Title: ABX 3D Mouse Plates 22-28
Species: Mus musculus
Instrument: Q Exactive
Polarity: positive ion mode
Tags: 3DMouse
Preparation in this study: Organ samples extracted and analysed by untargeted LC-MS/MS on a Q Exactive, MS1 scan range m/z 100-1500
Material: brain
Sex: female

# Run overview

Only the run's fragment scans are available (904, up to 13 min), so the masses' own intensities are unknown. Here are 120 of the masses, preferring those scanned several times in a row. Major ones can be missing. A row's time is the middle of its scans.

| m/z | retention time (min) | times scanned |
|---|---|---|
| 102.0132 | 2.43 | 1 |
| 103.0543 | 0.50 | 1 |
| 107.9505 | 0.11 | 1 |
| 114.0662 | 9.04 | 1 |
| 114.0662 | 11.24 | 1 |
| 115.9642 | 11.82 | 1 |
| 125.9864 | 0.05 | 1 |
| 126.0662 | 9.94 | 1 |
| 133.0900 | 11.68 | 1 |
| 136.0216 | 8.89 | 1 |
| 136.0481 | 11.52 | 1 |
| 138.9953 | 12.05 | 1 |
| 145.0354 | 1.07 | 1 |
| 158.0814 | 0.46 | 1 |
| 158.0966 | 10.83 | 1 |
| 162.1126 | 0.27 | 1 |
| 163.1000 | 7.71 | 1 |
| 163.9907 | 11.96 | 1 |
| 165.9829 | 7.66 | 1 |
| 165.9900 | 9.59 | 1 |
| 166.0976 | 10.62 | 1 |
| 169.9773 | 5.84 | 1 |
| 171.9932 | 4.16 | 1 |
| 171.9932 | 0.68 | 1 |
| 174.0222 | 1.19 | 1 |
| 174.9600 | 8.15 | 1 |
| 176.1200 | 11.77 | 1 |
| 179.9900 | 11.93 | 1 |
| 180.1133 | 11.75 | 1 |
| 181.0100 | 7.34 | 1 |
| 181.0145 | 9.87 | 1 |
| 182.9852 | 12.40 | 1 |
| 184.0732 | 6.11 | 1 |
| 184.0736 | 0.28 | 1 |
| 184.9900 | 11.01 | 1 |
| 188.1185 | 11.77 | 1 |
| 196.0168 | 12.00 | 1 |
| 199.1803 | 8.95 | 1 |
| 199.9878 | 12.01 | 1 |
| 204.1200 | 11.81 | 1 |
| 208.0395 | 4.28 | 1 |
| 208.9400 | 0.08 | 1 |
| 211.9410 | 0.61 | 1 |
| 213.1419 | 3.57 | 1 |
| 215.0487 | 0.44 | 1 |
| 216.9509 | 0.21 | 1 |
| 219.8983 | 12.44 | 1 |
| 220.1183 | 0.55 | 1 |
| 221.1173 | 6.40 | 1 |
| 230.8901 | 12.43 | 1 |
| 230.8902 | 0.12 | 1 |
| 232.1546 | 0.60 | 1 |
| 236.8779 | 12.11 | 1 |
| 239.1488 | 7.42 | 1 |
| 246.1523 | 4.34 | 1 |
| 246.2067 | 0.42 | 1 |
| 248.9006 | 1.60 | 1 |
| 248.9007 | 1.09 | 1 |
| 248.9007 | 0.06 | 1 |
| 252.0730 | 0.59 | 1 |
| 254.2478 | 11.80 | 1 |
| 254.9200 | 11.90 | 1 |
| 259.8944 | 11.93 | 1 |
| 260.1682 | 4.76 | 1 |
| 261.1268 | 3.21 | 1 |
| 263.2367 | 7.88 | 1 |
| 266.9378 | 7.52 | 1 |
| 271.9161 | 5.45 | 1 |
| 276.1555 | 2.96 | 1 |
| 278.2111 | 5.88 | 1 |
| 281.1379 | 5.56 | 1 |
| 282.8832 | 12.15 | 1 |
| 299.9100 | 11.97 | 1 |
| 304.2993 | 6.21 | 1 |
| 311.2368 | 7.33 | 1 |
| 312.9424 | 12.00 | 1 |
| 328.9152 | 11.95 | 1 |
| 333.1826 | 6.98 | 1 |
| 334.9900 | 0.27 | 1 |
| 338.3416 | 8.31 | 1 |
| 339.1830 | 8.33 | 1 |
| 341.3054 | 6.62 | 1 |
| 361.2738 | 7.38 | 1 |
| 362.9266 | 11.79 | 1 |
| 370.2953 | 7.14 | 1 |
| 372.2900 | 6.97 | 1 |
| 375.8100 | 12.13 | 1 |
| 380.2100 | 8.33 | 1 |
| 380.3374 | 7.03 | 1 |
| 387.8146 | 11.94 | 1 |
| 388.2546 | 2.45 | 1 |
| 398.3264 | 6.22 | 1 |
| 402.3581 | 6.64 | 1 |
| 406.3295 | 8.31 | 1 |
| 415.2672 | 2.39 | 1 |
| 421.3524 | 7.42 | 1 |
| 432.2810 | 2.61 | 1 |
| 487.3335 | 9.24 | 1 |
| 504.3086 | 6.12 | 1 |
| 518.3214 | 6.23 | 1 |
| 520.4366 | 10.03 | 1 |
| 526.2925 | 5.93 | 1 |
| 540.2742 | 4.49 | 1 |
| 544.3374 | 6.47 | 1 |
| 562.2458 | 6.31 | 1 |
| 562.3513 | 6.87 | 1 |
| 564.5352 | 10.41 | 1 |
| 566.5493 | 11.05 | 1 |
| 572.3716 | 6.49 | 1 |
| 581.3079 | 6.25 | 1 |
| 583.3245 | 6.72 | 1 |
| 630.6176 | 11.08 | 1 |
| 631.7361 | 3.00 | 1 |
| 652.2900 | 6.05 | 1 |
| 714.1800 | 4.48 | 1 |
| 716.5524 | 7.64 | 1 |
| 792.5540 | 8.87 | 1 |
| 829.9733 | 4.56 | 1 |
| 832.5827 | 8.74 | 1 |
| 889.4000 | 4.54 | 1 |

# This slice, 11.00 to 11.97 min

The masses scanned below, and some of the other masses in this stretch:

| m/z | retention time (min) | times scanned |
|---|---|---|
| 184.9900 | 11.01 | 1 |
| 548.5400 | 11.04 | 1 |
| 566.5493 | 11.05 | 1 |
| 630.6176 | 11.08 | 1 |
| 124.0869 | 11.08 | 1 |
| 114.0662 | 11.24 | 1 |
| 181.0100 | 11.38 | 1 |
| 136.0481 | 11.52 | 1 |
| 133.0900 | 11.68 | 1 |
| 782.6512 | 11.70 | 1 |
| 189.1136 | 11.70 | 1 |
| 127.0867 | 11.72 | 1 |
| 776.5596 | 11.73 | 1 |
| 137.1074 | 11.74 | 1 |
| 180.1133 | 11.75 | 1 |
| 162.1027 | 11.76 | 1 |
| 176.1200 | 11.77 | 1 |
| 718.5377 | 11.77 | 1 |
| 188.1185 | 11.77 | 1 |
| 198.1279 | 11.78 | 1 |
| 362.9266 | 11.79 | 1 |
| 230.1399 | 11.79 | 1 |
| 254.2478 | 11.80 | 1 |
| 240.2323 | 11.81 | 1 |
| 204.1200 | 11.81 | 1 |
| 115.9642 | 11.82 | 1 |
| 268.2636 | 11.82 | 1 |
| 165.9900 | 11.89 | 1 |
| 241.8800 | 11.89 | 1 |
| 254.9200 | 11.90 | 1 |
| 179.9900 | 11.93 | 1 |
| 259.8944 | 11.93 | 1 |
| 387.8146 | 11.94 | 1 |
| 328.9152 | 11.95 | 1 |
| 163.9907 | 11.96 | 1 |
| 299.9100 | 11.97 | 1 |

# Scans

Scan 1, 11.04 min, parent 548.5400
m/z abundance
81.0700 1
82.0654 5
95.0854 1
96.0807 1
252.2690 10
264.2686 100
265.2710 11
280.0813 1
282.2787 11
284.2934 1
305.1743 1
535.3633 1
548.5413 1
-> The fragments point to ceramide: Cer 18:1;O2/18:0, C36H71NO3, [M+H-H2O]+. Double-bond positions are not determined.
Peak formulas, by exact mass: 82.0654: C5H8N+; 252.2690: C17H34N+; 264.2686: C18H34N+; 282.2787: C18H36NO+; 548.5413: C36H70NO2+ (precursor)

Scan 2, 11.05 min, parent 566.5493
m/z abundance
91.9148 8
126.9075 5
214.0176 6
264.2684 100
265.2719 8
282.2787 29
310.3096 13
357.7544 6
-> Level 3: Cer 18:1;O2/18:0 | C36H71NO3 | [M+H]+. Double-bond positions are not determined.
Peak formulas, by exact mass: 264.2684: C18H34N+; 282.2787: C18H36NO+; 310.3096: C20H40NO+

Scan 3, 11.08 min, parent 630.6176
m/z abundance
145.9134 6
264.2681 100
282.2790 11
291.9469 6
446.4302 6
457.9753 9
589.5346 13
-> ceramide; Cer 18:1;O2/24:1; C42H81NO3; [M+H-H2O]+.
Peak formulas, by exact mass: 264.2681: C18H34N+; 282.2790: C18H36NO+

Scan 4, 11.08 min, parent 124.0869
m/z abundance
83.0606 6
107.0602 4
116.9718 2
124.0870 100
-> Composition C6H10N3+; not identified further. (p = 1.00).
Peak formulas, by exact mass: 83.0606: C4H7N2+ loss of C2H3N; 107.0602: C6H7N2+ loss of NH3; 124.0870: C6H10N3+ (precursor)

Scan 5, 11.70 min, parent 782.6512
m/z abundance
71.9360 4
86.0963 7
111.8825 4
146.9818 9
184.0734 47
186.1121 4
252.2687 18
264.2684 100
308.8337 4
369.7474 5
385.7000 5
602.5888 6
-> Level 3: HexCer 18:1;O2/22:1 | C46H87NO8 | [M+H]+.
Peak formulas, by exact mass: 186.1121: C9H16NO3+; 252.2687: C17H34N+; 264.2684: C18H34N+; 602.5888: C40H76NO2+

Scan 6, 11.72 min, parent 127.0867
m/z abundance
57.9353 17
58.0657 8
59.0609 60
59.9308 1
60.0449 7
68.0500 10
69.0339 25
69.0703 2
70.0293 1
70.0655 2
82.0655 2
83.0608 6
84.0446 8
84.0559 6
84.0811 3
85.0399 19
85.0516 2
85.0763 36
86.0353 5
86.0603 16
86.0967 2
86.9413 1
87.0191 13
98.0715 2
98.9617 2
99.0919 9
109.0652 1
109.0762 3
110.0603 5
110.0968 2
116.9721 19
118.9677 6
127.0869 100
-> Likely formula C6H10N2O ([M+H]+, ion C6H11N2O+). (p = 0.91).
Peak formulas, by exact mass: 58.0657: C3H8N+ loss of C3H3NO; 59.0609: C2H7N2+ loss of C4H4O; 60.0449: C2H6NO+ loss of C4H5N; 68.0500: C4H6N+ loss of C2H5NO; 69.0339: C4H5O+ loss of C2H6N2; 83.0608: C4H7N2+ loss of C2H4O; 84.0446: C4H6NO+ loss of C2H5N; 84.0811: C5H10N+ loss of HNCO; 85.0399: C3H5N2O+ loss of C3H6; 85.0763: C4H9N2+ loss of C2H2O; 86.0603: C4H8NO+ loss of C2H3N; 99.0919: C5H11N2+ loss of CO; 109.0762: C6H9N2+ loss of H2O; 110.0603: C6H8NO+ loss of NH3; 127.0869: C6H11N2O+ (precursor)
Candidates for C6H10N2O [M+H]+, with the chance of each: 2,4-dimethyl-4,5-dihydro-1H-pyrimidin-6-one, CC1=NC(C)CC(=O)N1 (0.45); 2-methyl-1,4,5,6-tetrahydro-1,3-diazepin-7-one, CC1=NCCCC(=O)N1 (0.06); not listed (0.49)

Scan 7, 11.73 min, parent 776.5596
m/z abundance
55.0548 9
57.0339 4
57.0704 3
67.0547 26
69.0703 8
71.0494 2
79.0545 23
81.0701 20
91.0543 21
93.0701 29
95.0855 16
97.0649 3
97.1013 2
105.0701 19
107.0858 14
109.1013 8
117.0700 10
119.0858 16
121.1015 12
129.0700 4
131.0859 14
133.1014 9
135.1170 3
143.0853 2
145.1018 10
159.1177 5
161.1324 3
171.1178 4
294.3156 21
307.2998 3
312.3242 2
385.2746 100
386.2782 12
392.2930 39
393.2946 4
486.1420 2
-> Composition C45H79NO7P+; not identified further. (p = 0.99). Class: Glycerophospholipids.
Peak formulas, by exact mass: 55.0548: C4H7+; 67.0547: C5H7+; 69.0703: C5H9+; 79.0545: C6H7+; 81.0701: C6H9+; 91.0543: C7H7+; 93.0701: C7H9+; 95.0855: C7H11+; 105.0701: C8H9+; 107.0858: C8H11+; 109.1013: C8H13+; 117.0700: C9H9+; 119.0858: C9H11+; 121.1015: C9H13+; 131.0859: C10H11+; 133.1014: C10H13+; 145.1018: C11H13+; 159.1177: C12H15+; 294.3156: C20H40N+; 385.2746: C25H37O3+; 392.2930: C20H43NO4P+

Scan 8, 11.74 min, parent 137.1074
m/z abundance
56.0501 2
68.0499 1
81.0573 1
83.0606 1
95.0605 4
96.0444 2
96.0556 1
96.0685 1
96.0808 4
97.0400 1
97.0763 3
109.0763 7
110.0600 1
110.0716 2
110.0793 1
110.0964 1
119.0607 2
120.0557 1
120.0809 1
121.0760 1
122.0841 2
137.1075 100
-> Composition C8H13N2+; not identified further. (p = 0.98).
Peak formulas, by exact mass: 56.0501: C3H6N+ loss of C5H7N; 68.0499: C4H6N+ loss of C4H7N; 83.0606: C4H7N2+ loss of C4H6; 95.0605: C5H7N2+ loss of C3H6; 96.0808: C6H10N+ loss of C2H3N; 97.0763: C5H9N2+ loss of C3H4; 109.0763: C6H9N2+ loss of C2H4; 110.0964: C7H12N+ loss of HCN; 120.0809: C8H10N+ loss of NH3; 121.0760: C7H9N2+ loss of CH4; 122.0841: C7H10N2+•; 137.1075: C8H13N2+ (precursor)

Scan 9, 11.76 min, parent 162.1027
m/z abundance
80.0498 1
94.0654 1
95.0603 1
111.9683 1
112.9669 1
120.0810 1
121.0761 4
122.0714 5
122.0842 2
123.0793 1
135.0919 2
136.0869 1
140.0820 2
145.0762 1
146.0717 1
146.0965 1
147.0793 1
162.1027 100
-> Composition C9H12N3+; not identified further. (p = 1.00).
Peak formulas, by exact mass: 80.0498: C5H6N+ loss of C4H6N2; 94.0654: C6H8N+ loss of C3H4N2; 95.0603: C5H7N2+ loss of C4H5N; 120.0810: C8H10N+ loss of CH2N2; 121.0761: C7H9N2+ loss of C2H3N; 122.0714: C6H8N3+ loss of C3H4; 122.0842: C7H10N2+•; 135.0919: C8H11N2+ loss of HCN; 136.0869: C7H10N3+ loss of C2H2; 145.0762: C9H9N2+ loss of NH3; 146.0717: C8H8N3+ loss of CH4; 147.0793: C8H9N3+•; 162.1027: C9H12N3+ (precursor)

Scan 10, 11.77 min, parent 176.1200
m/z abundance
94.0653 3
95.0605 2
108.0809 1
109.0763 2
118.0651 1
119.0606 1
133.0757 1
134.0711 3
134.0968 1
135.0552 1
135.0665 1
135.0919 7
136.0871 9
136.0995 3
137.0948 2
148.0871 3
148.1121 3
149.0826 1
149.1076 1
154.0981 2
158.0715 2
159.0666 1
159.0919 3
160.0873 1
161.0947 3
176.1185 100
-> Composition C10H14N3+; not identified further. (p = 0.92).
Peak formulas, by exact mass: 94.0653: C6H8N+ loss of C4H6N2; 95.0605: C5H7N2+ loss of C5H7N; 108.0809: C7H10N+ loss of C3H4N2; 109.0763: C6H9N2+ loss of C4H5N; 118.0651: C8H8N+ loss of C2H6N2; 119.0606: C7H7N2+ loss of C3H7N; 133.0757: C8H9N2+ loss of C2H5N; 134.0711: C7H8N3+ loss of C3H6; 134.0968: C9H12N+ loss of CH2N2; 135.0919: C8H11N2+ loss of C2H3N; 136.0871: C7H10N3+ loss of C3H4; 136.0995: C8H12N2+•; 148.0871: C8H10N3+ loss of C2H4; 149.1076: C9H13N2+ loss of HCN; 159.0919: C10H11N2+ loss of NH3; 160.0873: C9H10N3+ loss of CH4; 161.0947: C9H11N3+•; 176.1185: C10H14N3+ (precursor)

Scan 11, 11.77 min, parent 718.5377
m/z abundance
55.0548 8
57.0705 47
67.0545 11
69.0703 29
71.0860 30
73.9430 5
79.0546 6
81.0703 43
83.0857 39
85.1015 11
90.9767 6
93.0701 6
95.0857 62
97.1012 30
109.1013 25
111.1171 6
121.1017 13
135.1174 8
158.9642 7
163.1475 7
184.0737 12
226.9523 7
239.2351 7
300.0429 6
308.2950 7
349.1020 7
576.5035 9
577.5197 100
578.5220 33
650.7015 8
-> Composition C39H77NO8P+; not identified further. (p = 1.00). Class: Glycerophospholipids.
Peak formulas, by exact mass: 55.0548: C4H7+; 57.0705: C4H9+; 67.0545: C5H7+; 69.0703: C5H9+; 71.0860: C5H11+; 79.0546: C6H7+; 81.0703: C6H9+; 83.0857: C6H11+; 85.1015: C6H13+; 93.0701: C7H9+; 95.0857: C7H11+; 97.1012: C7H13+; 109.1013: C8H13+; 111.1171: C8H15+; 121.1017: C9H13+; 135.1174: C10H15+; 163.1475: C12H19+; 184.0737: C5H15NO4P+; 308.2950: C20H38NO+; 577.5197: C37H69O4+

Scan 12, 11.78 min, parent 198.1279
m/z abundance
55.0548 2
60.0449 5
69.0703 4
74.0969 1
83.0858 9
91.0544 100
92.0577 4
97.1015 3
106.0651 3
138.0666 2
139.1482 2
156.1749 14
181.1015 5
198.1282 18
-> Composition C14H16N+; not identified further. (p = 1.00). Class: Benzene and substituted derivatives.
Peak formulas, by exact mass: 83.0858: C6H11+; 91.0544: C7H7+; 181.1015: C14H13+ loss of NH3; 198.1282: C14H16N+ (precursor)

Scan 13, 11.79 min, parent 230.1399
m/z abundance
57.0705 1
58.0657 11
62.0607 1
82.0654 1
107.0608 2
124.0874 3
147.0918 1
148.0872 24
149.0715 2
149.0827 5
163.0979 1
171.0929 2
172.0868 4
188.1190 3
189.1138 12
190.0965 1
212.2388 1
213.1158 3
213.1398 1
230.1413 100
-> Composition C12H16N5+; not identified further. (p = 1.00). Class: Diazines.
Peak formulas, by exact mass: 58.0657: C3H8N+; 107.0608: C6H7N2+; 124.0874: C6H10N3+; 148.0872: C8H10N3+ loss of C4H6N2; 149.0827: C7H9N4+ loss of C5H7N; 172.0868: C10H10N3+ loss of C2H6N2; 188.1190: C11H14N3+ loss of CH2N2; 189.1138: C10H13N4+ loss of C2H3N; 230.1413: C12H16N5+ (precursor)

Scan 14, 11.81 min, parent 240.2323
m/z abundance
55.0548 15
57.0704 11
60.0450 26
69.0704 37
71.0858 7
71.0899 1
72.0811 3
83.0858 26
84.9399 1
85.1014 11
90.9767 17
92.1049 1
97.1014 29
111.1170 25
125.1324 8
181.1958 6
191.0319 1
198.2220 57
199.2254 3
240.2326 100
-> Composition C15H30NO+; not identified further. (p = 1.00).
Peak formulas, by exact mass: 55.0548: C4H7+; 57.0704: C4H9+; 60.0450: C2H6NO+; 69.0704: C5H9+; 71.0858: C5H11+; 72.0811: C4H10N+; 83.0858: C6H11+; 85.1014: C6H13+; 97.1014: C7H13+; 111.1170: C8H15+; 125.1324: C9H17+; 181.1958: C13H25+ loss of C2H5NO; 198.2220: C13H28N+ loss of C2H2O; 240.2326: C15H30NO+ (precursor)

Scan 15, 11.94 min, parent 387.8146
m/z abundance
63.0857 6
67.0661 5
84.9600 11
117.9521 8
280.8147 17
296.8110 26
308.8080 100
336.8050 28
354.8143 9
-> Likely inorganic or metal-containing ion. (p = 0.80)

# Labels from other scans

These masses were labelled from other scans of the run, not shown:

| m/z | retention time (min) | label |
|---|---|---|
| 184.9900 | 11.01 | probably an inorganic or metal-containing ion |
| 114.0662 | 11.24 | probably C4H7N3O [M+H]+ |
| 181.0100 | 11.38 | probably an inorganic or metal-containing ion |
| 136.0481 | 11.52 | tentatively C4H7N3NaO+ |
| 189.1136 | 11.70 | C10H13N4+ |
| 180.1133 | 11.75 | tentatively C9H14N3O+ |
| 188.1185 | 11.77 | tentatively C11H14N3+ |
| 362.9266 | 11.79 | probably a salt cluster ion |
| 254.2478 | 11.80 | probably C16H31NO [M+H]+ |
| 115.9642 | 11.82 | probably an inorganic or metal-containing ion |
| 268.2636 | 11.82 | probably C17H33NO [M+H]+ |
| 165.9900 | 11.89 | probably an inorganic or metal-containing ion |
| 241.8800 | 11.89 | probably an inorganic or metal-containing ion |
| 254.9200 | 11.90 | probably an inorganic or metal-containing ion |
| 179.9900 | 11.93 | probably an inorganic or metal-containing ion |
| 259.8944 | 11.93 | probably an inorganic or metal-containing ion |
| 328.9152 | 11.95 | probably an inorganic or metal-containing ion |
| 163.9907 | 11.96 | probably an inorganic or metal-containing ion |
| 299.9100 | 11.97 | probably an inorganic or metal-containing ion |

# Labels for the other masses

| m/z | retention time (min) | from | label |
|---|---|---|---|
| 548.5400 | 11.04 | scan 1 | Cer 18:1;O2/18:0, C36H71NO3 [M+H-H2O]+ |
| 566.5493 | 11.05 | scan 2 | Cer 18:1;O2/18:0, C36H71NO3 [M+H]+ |
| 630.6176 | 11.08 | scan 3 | Cer 18:1;O2/24:1, C42H81NO3 [M+H-H2O]+ |
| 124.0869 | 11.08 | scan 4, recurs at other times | C6H10N3+ (perhaps background, or a peak's tail) |
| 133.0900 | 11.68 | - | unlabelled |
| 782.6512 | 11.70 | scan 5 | HexCer 18:1;O2/22:1, C46H87NO8 [M+H]+ |
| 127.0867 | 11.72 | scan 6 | probably C6H10N2O [M+H]+ |
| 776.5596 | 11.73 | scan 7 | C45H79NO7P+ |
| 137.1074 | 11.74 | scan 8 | C8H13N2+ |
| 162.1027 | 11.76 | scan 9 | C9H12N3+ |
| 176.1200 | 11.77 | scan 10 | C10H14N3+ |
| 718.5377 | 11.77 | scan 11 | C39H77NO8P+ |
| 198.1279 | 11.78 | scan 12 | C14H16N+ |
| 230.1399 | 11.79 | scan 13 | C12H16N5+ |
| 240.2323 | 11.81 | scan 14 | C15H30NO+ |
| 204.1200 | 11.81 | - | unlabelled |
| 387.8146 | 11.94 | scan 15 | probably an inorganic or metal-containing ion |